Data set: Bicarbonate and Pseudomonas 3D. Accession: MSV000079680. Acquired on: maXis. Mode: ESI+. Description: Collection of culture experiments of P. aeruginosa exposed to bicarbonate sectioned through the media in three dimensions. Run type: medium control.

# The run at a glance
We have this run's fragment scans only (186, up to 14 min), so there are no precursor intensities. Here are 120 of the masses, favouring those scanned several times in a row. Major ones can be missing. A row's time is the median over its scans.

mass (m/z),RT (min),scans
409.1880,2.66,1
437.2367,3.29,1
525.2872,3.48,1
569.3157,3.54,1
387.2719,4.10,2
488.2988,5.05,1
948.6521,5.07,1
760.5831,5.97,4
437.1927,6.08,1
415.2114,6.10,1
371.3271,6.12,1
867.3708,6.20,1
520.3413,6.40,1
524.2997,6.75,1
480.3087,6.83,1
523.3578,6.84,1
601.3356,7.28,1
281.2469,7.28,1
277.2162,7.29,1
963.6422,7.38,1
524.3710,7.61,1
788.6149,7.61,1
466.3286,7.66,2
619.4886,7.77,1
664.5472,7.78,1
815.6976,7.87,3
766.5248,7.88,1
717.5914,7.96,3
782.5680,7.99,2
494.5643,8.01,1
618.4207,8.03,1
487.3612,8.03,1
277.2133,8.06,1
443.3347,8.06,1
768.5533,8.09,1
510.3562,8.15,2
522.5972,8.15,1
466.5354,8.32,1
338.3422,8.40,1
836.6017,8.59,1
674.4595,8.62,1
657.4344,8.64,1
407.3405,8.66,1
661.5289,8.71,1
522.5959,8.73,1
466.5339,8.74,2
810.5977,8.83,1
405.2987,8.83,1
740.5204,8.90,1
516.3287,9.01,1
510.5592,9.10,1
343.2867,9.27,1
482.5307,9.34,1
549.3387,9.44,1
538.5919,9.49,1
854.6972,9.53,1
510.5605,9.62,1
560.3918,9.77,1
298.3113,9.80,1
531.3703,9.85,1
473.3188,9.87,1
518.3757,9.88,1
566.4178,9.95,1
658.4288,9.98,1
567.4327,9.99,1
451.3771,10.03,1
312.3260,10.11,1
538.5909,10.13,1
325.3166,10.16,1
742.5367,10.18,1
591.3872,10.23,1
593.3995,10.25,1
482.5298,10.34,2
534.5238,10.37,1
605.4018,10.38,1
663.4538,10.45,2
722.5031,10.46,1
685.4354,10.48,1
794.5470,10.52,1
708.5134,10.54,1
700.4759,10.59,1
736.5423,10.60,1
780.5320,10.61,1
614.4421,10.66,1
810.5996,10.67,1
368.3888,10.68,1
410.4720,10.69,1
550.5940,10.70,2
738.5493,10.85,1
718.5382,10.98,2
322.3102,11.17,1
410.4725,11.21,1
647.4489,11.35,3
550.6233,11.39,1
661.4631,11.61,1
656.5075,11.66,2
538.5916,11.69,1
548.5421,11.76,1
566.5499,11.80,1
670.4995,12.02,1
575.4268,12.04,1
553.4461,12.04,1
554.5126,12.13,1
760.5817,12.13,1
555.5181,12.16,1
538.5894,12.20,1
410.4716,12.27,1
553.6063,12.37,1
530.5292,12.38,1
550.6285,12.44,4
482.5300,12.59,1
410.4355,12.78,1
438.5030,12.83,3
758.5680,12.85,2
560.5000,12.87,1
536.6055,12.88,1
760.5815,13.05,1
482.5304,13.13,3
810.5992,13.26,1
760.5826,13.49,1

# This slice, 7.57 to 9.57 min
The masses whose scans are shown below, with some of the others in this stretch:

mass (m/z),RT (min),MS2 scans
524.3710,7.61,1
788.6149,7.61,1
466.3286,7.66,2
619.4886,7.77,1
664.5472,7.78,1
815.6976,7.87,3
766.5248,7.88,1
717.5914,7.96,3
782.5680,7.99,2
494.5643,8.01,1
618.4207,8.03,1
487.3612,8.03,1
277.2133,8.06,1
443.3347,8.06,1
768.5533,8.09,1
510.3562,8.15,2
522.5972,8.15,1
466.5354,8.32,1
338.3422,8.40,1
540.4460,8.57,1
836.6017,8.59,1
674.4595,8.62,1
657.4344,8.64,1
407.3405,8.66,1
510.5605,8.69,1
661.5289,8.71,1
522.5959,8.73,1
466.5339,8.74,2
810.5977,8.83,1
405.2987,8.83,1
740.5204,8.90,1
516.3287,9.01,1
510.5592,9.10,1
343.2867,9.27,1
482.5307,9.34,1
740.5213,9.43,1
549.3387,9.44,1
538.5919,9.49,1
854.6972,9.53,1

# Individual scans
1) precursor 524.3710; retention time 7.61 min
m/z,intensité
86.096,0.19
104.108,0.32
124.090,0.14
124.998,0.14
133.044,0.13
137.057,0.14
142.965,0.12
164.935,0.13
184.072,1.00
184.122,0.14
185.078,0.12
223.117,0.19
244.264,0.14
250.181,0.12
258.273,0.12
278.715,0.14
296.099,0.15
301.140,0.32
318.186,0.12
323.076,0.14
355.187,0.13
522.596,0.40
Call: Lipid: LPC 18:0 (C26H54NO7P, [M+H]+).
Assigned peaks:
- 86.096 = C5H12N+
- 104.108 = C5H14NO+
- 244.264 = C15H34NO+
- 250.181 = C15H24NO2+
- 301.140 = C11H26O7P+
- 355.187 = C15H32O7P+

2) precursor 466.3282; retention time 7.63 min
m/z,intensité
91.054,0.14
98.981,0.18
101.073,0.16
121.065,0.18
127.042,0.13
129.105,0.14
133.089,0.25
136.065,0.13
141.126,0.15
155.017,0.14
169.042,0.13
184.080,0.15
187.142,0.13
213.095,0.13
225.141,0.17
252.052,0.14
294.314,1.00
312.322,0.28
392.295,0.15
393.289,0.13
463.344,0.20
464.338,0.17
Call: The ion is C23H49NO6P+. This scan alone may not settle the call.

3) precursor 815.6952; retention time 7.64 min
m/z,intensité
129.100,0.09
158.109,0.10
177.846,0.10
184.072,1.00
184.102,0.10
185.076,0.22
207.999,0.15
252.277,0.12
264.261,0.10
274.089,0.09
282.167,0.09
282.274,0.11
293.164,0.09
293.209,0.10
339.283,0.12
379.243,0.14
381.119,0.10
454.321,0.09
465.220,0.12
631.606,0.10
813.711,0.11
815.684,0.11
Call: Tentatively the lipid SM 42:1;O2 (C47H95N2O6P, [M+H]+). This scan alone may not settle the call.
Assigned peaks:
- 207.999 = C5H7NO6P+

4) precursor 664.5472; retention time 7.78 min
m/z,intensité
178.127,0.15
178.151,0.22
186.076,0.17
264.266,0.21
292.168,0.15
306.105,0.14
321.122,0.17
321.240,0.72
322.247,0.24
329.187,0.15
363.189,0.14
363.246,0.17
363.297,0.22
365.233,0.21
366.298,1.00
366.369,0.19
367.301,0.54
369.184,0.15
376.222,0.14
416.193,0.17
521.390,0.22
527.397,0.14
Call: Ion formula probably C40H74NO6+. This scan alone may not settle the call.

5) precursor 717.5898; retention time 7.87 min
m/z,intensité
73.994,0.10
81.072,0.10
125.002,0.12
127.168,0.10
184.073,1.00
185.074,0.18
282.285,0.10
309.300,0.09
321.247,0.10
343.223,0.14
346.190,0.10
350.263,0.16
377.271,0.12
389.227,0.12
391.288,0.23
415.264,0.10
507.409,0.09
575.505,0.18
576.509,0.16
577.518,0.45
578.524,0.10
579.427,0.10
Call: [M+H]+ of SM 35:1;O2, C40H81N2O6P (rule-based lipid annotation). Sum composition; the individual chains are not resolved.
Assigned peaks:
- 576.509 = C33H71NO4P+
- 578.524 = C33H73NO4P+

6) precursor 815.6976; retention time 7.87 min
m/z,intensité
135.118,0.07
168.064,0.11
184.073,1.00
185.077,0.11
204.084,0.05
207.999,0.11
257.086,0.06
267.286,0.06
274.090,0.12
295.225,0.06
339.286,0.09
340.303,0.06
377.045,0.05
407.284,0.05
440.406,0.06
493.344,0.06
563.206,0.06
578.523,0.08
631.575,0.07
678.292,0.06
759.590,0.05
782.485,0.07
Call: sphingomyelin; SM 42:1;O2; C47H95N2O6P; [M+H]+.
Assigned peaks:
- 168.064 = C8H10NO3+
- 207.999 = C5H7NO6P+
- 440.406 = C27H54NO3+
- 578.523 = C33H73NO4P+
- 631.575 = C38H80O4P+

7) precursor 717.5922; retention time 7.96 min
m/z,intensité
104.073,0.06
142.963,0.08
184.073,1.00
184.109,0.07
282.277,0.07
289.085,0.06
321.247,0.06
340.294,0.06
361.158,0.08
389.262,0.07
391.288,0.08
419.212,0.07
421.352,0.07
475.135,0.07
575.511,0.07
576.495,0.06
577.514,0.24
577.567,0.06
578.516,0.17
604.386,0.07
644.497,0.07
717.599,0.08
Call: Level 3: SM 35:1;O2 | C40H81N2O6P | [M+H]+.
Assigned peaks:
- 142.963 = C3N2O3P+
- 184.109 = C6H19NO3P+
- 282.277 = C18H36NO+
- 577.567 = C37H73N2O2+
- 644.497 = C36H71NO6P+ (C4H11N lost)

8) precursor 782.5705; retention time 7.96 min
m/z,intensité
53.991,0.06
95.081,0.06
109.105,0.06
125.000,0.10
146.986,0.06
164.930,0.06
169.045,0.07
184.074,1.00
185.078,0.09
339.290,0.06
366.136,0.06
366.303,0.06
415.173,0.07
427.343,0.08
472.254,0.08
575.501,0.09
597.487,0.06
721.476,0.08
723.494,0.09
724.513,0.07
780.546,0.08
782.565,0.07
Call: C44H81NO8P+; most likely C44H80NO8P as [M+H]+. No structure assigned. Likely class: Glycerophospholipids.
Assigned peaks:
- 125.000 = C2H6O4P+
- 339.290 = C21H39O3+
- 427.343 = C25H47O5+
- 575.501 = C37H67O4+
- 723.494 = C41H72O8P+ (C3H9N lost)
- 782.565 = precursor

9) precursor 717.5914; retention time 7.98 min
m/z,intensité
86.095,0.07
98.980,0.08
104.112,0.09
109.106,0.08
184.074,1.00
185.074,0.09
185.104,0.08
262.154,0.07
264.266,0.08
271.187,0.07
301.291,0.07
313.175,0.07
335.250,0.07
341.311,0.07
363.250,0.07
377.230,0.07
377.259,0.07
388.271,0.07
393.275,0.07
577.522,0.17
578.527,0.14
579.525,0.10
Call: SM 35:1;O2, C40H81N2O6P, [M+H]+; sphingomyelin by its class-specific fragments.
Assigned peaks:
- 86.095 = C5H12N+
- 185.104 = C5H18N2O3P+
- 301.291 = C22H37+
- 578.527 = C33H73NO4P+

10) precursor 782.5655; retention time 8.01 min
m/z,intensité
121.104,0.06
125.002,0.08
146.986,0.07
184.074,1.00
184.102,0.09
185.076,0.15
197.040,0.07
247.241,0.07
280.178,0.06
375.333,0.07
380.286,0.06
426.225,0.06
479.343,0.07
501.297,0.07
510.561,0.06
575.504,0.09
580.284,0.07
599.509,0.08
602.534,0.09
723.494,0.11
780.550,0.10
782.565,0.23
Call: C44H81NO8P+; most likely C44H80NO8P as [M+H]+. No structure assigned. Likely class: Glycerophospholipids.
Assigned peaks:
- 247.241 = C18H31+
- 501.297 = C26H46O7P+
- 510.561 = C34H72NO+
- 575.504 = C37H67O4+
- 723.494 = C41H72O8P+ (C3H9N lost)
- 782.565 = precursor

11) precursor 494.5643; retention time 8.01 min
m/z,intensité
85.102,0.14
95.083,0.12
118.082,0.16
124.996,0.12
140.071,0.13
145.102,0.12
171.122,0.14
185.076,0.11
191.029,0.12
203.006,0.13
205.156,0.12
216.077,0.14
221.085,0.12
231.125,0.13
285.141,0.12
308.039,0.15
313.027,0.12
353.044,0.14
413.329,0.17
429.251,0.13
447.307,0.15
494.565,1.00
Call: Ion formula probably C34H72N+. This scan alone may not settle the call. Much of the strong signal is not assigned to this ion.

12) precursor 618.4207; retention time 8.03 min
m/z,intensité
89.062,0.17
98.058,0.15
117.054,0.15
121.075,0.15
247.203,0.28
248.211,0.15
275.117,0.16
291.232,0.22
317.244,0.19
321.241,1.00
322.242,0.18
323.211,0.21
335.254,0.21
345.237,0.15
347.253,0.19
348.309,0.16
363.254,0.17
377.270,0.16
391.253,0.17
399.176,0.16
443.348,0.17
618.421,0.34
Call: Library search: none. Formula: undetermined. Low-mass fragments fit 121.075 C7H9N2+, 117.054 C5H9O3+.

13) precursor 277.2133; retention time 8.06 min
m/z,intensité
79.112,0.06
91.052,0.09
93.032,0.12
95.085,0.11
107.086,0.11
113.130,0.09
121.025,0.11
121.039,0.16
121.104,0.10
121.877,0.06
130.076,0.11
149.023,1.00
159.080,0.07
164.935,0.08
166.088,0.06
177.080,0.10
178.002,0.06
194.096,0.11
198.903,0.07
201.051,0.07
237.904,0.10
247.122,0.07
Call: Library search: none. Formula: undetermined. Low-mass fragments fit 95.085 C7H11+.

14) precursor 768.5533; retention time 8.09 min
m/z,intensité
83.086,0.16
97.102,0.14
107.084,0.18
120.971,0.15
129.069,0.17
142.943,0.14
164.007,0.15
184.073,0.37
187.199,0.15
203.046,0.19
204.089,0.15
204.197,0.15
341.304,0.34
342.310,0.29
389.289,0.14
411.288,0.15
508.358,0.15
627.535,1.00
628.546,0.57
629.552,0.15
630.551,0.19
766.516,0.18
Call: The ion is C43H79NO8P+. Likely class: Glycerophospholipids.
Assigned peaks:
- 83.086 = C6H11+
- 97.102 = C7H13+
- 129.069 = C10H9+
- 203.046 = C8H12O4P+
- 341.304 = C21H41O3+
- 508.358 = C29H51NO4P+
- 627.535 = C41H71O4+

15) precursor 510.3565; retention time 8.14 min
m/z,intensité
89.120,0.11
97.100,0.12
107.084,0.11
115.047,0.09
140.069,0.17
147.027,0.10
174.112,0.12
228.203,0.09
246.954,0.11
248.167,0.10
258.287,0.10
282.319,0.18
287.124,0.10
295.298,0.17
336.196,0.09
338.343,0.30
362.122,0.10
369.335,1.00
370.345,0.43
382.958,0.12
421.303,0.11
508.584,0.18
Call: LPE 20:0, C25H52NO7P, [M+H]+; lysophosphatidylethanolamine by its class-specific fragments.
Assigned peaks:
- 97.100 = C7H13+
- 140.069 = C7H10NO2+
- 174.112 = C8H16NO3+
- 287.124 = C10H24O7P+
- 295.298 = C20H39O+
- 338.343 = C22H44NO+
- 369.335 = C23H45O3+

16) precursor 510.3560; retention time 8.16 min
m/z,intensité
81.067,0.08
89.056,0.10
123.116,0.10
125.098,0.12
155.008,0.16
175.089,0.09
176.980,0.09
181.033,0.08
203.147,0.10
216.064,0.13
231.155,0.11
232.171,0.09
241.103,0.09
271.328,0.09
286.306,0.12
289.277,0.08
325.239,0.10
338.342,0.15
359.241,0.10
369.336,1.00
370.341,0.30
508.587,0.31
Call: Ion formula probably C25H53NO7P+. Likely class: Glycerophospholipids.
Assigned peaks:
- 123.116 = C9H15+
- 338.342 = C22H44NO+
- 369.336 = C23H45O3+

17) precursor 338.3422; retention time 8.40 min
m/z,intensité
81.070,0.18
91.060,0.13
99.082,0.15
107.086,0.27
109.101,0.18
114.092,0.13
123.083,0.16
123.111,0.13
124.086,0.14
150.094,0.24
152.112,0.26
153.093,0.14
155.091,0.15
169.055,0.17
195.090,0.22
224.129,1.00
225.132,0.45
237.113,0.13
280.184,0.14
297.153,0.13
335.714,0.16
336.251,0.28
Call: Ion formula probably C22H44NO+. The call may need more than this one scan. Much of the strong signal is not assigned to this ion.

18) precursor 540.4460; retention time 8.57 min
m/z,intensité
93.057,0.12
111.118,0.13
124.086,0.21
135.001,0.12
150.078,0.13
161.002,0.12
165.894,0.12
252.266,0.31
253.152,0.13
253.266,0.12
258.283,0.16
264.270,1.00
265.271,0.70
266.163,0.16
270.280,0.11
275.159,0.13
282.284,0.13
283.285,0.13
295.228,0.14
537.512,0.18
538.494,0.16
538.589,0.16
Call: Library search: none. Formula: undetermined. Low-mass fragments fit 111.118 C8H15+.

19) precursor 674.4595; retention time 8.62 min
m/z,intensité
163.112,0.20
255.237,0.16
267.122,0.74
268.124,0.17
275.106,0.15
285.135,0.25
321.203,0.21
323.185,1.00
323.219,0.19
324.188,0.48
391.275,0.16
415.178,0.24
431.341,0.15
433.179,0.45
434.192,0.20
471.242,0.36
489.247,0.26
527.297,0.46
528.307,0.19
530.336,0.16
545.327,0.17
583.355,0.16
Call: [M+NH4]+ of C39H60O8, probably CC(C)(C)c1cc(CCC(=O)OCC(CO)(CO)COC(=O)CCc2cc(C(C)(C)C)c(O)c(C(C)(C)C)c2)cc(C(C)(C)C)c1O. This scan alone may not settle the call.
Assigned peaks:
- 163.112 = C11H15O+
- 267.122 = C14H19O5+
- 275.106 = C19H15O2+
- 285.135 = C14H21O6+
- 321.203 = C19H29O4+
- 323.185 = C18H27O5+
- 323.219 = C19H31O4+
- 431.341 = C27H45NO3+•
- 434.192 = C23H30O8+•
- 489.247 = C27H37O8+
- 528.307 = C31H44O7+•
Possible structures for C39H60O8 [M+NH4]+ (probability):
- CC(C)(C)c1cc(CCC(=O)OCC(CO)(CO)COC(=O)CCc2cc(C(C)(C)C)c(O)c(C(C)(C)C)c2)cc(C(C)(C)C)c1O (72%)
- not listed (28%)

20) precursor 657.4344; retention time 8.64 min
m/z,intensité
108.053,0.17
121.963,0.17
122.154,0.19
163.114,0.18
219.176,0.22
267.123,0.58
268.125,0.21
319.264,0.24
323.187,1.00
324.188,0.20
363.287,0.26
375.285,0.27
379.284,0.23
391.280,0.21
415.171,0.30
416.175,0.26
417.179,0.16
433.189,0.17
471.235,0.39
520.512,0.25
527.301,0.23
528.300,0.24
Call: Ion formula probably C39H61O8+. This scan alone may not settle the call.

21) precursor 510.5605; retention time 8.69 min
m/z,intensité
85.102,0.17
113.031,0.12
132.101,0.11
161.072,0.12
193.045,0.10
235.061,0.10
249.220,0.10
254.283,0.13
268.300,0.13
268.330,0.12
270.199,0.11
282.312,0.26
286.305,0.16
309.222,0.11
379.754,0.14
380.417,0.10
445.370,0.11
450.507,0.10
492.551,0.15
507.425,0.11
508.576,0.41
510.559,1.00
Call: Ion formula probably C34H72NO+. This scan alone may not settle the call. Much of the strong signal is not assigned to this ion.

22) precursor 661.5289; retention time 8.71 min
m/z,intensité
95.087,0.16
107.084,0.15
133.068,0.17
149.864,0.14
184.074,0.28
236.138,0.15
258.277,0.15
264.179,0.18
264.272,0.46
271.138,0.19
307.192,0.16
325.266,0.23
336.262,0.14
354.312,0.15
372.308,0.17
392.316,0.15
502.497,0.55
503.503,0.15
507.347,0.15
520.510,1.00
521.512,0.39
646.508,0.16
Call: Ion formula probably C36H74N2O6P+. Likely class: Organic phosphoric acids and derivatives.
Assigned peaks:
- 236.138 = C14H20O3+•
- 258.277 = C16H36NO+
- 502.497 = C34H64NO+
- 520.510 = C34H66NO2+

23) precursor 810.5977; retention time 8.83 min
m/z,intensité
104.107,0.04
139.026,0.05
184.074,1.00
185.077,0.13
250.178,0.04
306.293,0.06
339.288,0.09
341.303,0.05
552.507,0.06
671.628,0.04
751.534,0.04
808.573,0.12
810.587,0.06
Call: Likely the lipid PC 38:4 (C46H84NO8P, [M+H]+).
Assigned peaks:
- 104.107 = C5H14NO+
- 250.178 = C15H24NO2+
- 339.288 = C21H39O3+
- 341.303 = C21H41O3+

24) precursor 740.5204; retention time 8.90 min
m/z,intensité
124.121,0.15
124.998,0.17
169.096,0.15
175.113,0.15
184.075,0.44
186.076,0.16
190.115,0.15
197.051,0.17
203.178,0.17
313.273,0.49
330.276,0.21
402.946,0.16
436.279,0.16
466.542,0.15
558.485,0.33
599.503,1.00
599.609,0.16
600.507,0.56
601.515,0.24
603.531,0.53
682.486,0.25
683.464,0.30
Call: The ion is C41H75NO8P+. Likely class: Glycerophospholipids.
Assigned peaks:
- 175.113 = C12H15O+
- 186.076 = C8H12NO4+
- 203.178 = C15H23+
- 313.273 = C19H37O3+
- 436.279 = C21H43NO6P+
- 558.485 = C36H64NO3+
- 599.503 = C39H67O4+
- 600.507 = C35H71NO4P+
- 601.515 = C39H69O4+
- 603.531 = C39H71O4+
- 683.464 = C38H68O8P+ (C3H7N lost)

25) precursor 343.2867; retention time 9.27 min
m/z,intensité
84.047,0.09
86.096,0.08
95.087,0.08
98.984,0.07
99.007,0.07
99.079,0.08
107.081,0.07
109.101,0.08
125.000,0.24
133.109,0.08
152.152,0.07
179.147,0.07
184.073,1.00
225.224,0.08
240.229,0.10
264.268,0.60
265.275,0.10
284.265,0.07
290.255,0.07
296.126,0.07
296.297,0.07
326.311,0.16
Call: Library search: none. Formula: undetermined. Low-mass fragments fit 109.101 C8H13+, 99.007 C4H3O3+, 86.096 C5H12N+.

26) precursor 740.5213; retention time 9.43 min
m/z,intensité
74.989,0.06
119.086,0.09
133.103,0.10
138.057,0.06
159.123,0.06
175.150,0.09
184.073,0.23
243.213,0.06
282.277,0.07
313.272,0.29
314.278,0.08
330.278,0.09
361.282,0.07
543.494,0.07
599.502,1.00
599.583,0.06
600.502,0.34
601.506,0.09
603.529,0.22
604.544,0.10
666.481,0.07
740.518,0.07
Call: The ion is C41H75NO8P+. Likely class: Glycerophospholipids.
Assigned peaks:
- 119.086 = C9H11+
- 282.277 = C18H36NO+
- 313.272 = C19H37O3+
- 330.278 = C22H36NO+
- 599.502 = C39H67O4+
- 666.481 = C38H69NO6P+ (C3H6O2 lost)
- 740.518 = precursor

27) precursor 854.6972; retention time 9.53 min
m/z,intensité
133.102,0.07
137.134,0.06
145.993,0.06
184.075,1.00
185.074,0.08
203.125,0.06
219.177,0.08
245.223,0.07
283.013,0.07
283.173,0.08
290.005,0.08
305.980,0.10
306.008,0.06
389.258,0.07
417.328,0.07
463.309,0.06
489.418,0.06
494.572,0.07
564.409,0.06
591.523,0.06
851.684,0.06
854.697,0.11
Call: Lipid: PC O-42:3 (C50H96NO7P, [M+H]+).
Assigned peaks:
- 133.102 = C10H13+
- 854.697 = precursor

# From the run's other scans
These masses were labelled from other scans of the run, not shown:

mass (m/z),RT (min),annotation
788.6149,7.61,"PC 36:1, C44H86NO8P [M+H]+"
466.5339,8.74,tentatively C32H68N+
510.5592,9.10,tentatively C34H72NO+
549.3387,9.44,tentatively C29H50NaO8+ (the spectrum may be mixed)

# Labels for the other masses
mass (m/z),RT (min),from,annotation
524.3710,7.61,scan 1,"LPC 18:0, C26H54NO7P [M+H]+"
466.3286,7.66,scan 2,probably C23H49NO6P+
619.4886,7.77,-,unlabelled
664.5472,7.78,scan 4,tentatively C40H74NO6+
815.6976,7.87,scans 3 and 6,"SM 42:1;O2, C47H95N2O6P [M+H]+"
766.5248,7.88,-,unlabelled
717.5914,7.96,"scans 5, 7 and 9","SM 35:1;O2, C40H81N2O6P [M+H]+"
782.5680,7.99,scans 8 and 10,probably C44H80NO8P [M+H]+
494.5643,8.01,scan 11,tentatively C34H72N+ (the spectrum may be mixed)
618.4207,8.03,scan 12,unlabelled
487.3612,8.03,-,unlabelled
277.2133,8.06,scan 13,unlabelled
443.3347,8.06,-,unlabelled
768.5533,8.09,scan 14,C43H79NO8P+
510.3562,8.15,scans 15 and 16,"LPE 20:0, C25H52NO7P [M+H]+"
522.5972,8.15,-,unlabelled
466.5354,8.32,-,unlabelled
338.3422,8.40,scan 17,tentatively C22H44NO+ (the spectrum may be mixed)
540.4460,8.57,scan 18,unlabelled
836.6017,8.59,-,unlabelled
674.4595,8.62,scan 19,"likely CC(C)(C)c1cc(CCC(=O)OCC(CO)(CO)COC(=O)CCc2cc(C(C)(C)C)c(O)c(C(C)(C)C)c2)cc(C(C)(C)C)c1O, C39H60O8 [M+NH4]+, usually a lab contaminant"
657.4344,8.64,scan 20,tentatively C39H61O8+
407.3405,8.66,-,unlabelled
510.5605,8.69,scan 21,tentatively C34H72NO+ (the spectrum may be mixed)
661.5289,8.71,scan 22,tentatively C36H74N2O6P+
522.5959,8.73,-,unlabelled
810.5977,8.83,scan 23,"likely PC 38:4, C46H84NO8P [M+H]+"
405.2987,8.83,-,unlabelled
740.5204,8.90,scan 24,C41H75NO8P+
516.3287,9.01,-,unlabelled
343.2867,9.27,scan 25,unlabelled
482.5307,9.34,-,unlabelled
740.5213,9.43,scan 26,C41H75NO8P+
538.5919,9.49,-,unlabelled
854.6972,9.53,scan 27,"PC O-42:3, C50H96NO7P [M+H]+"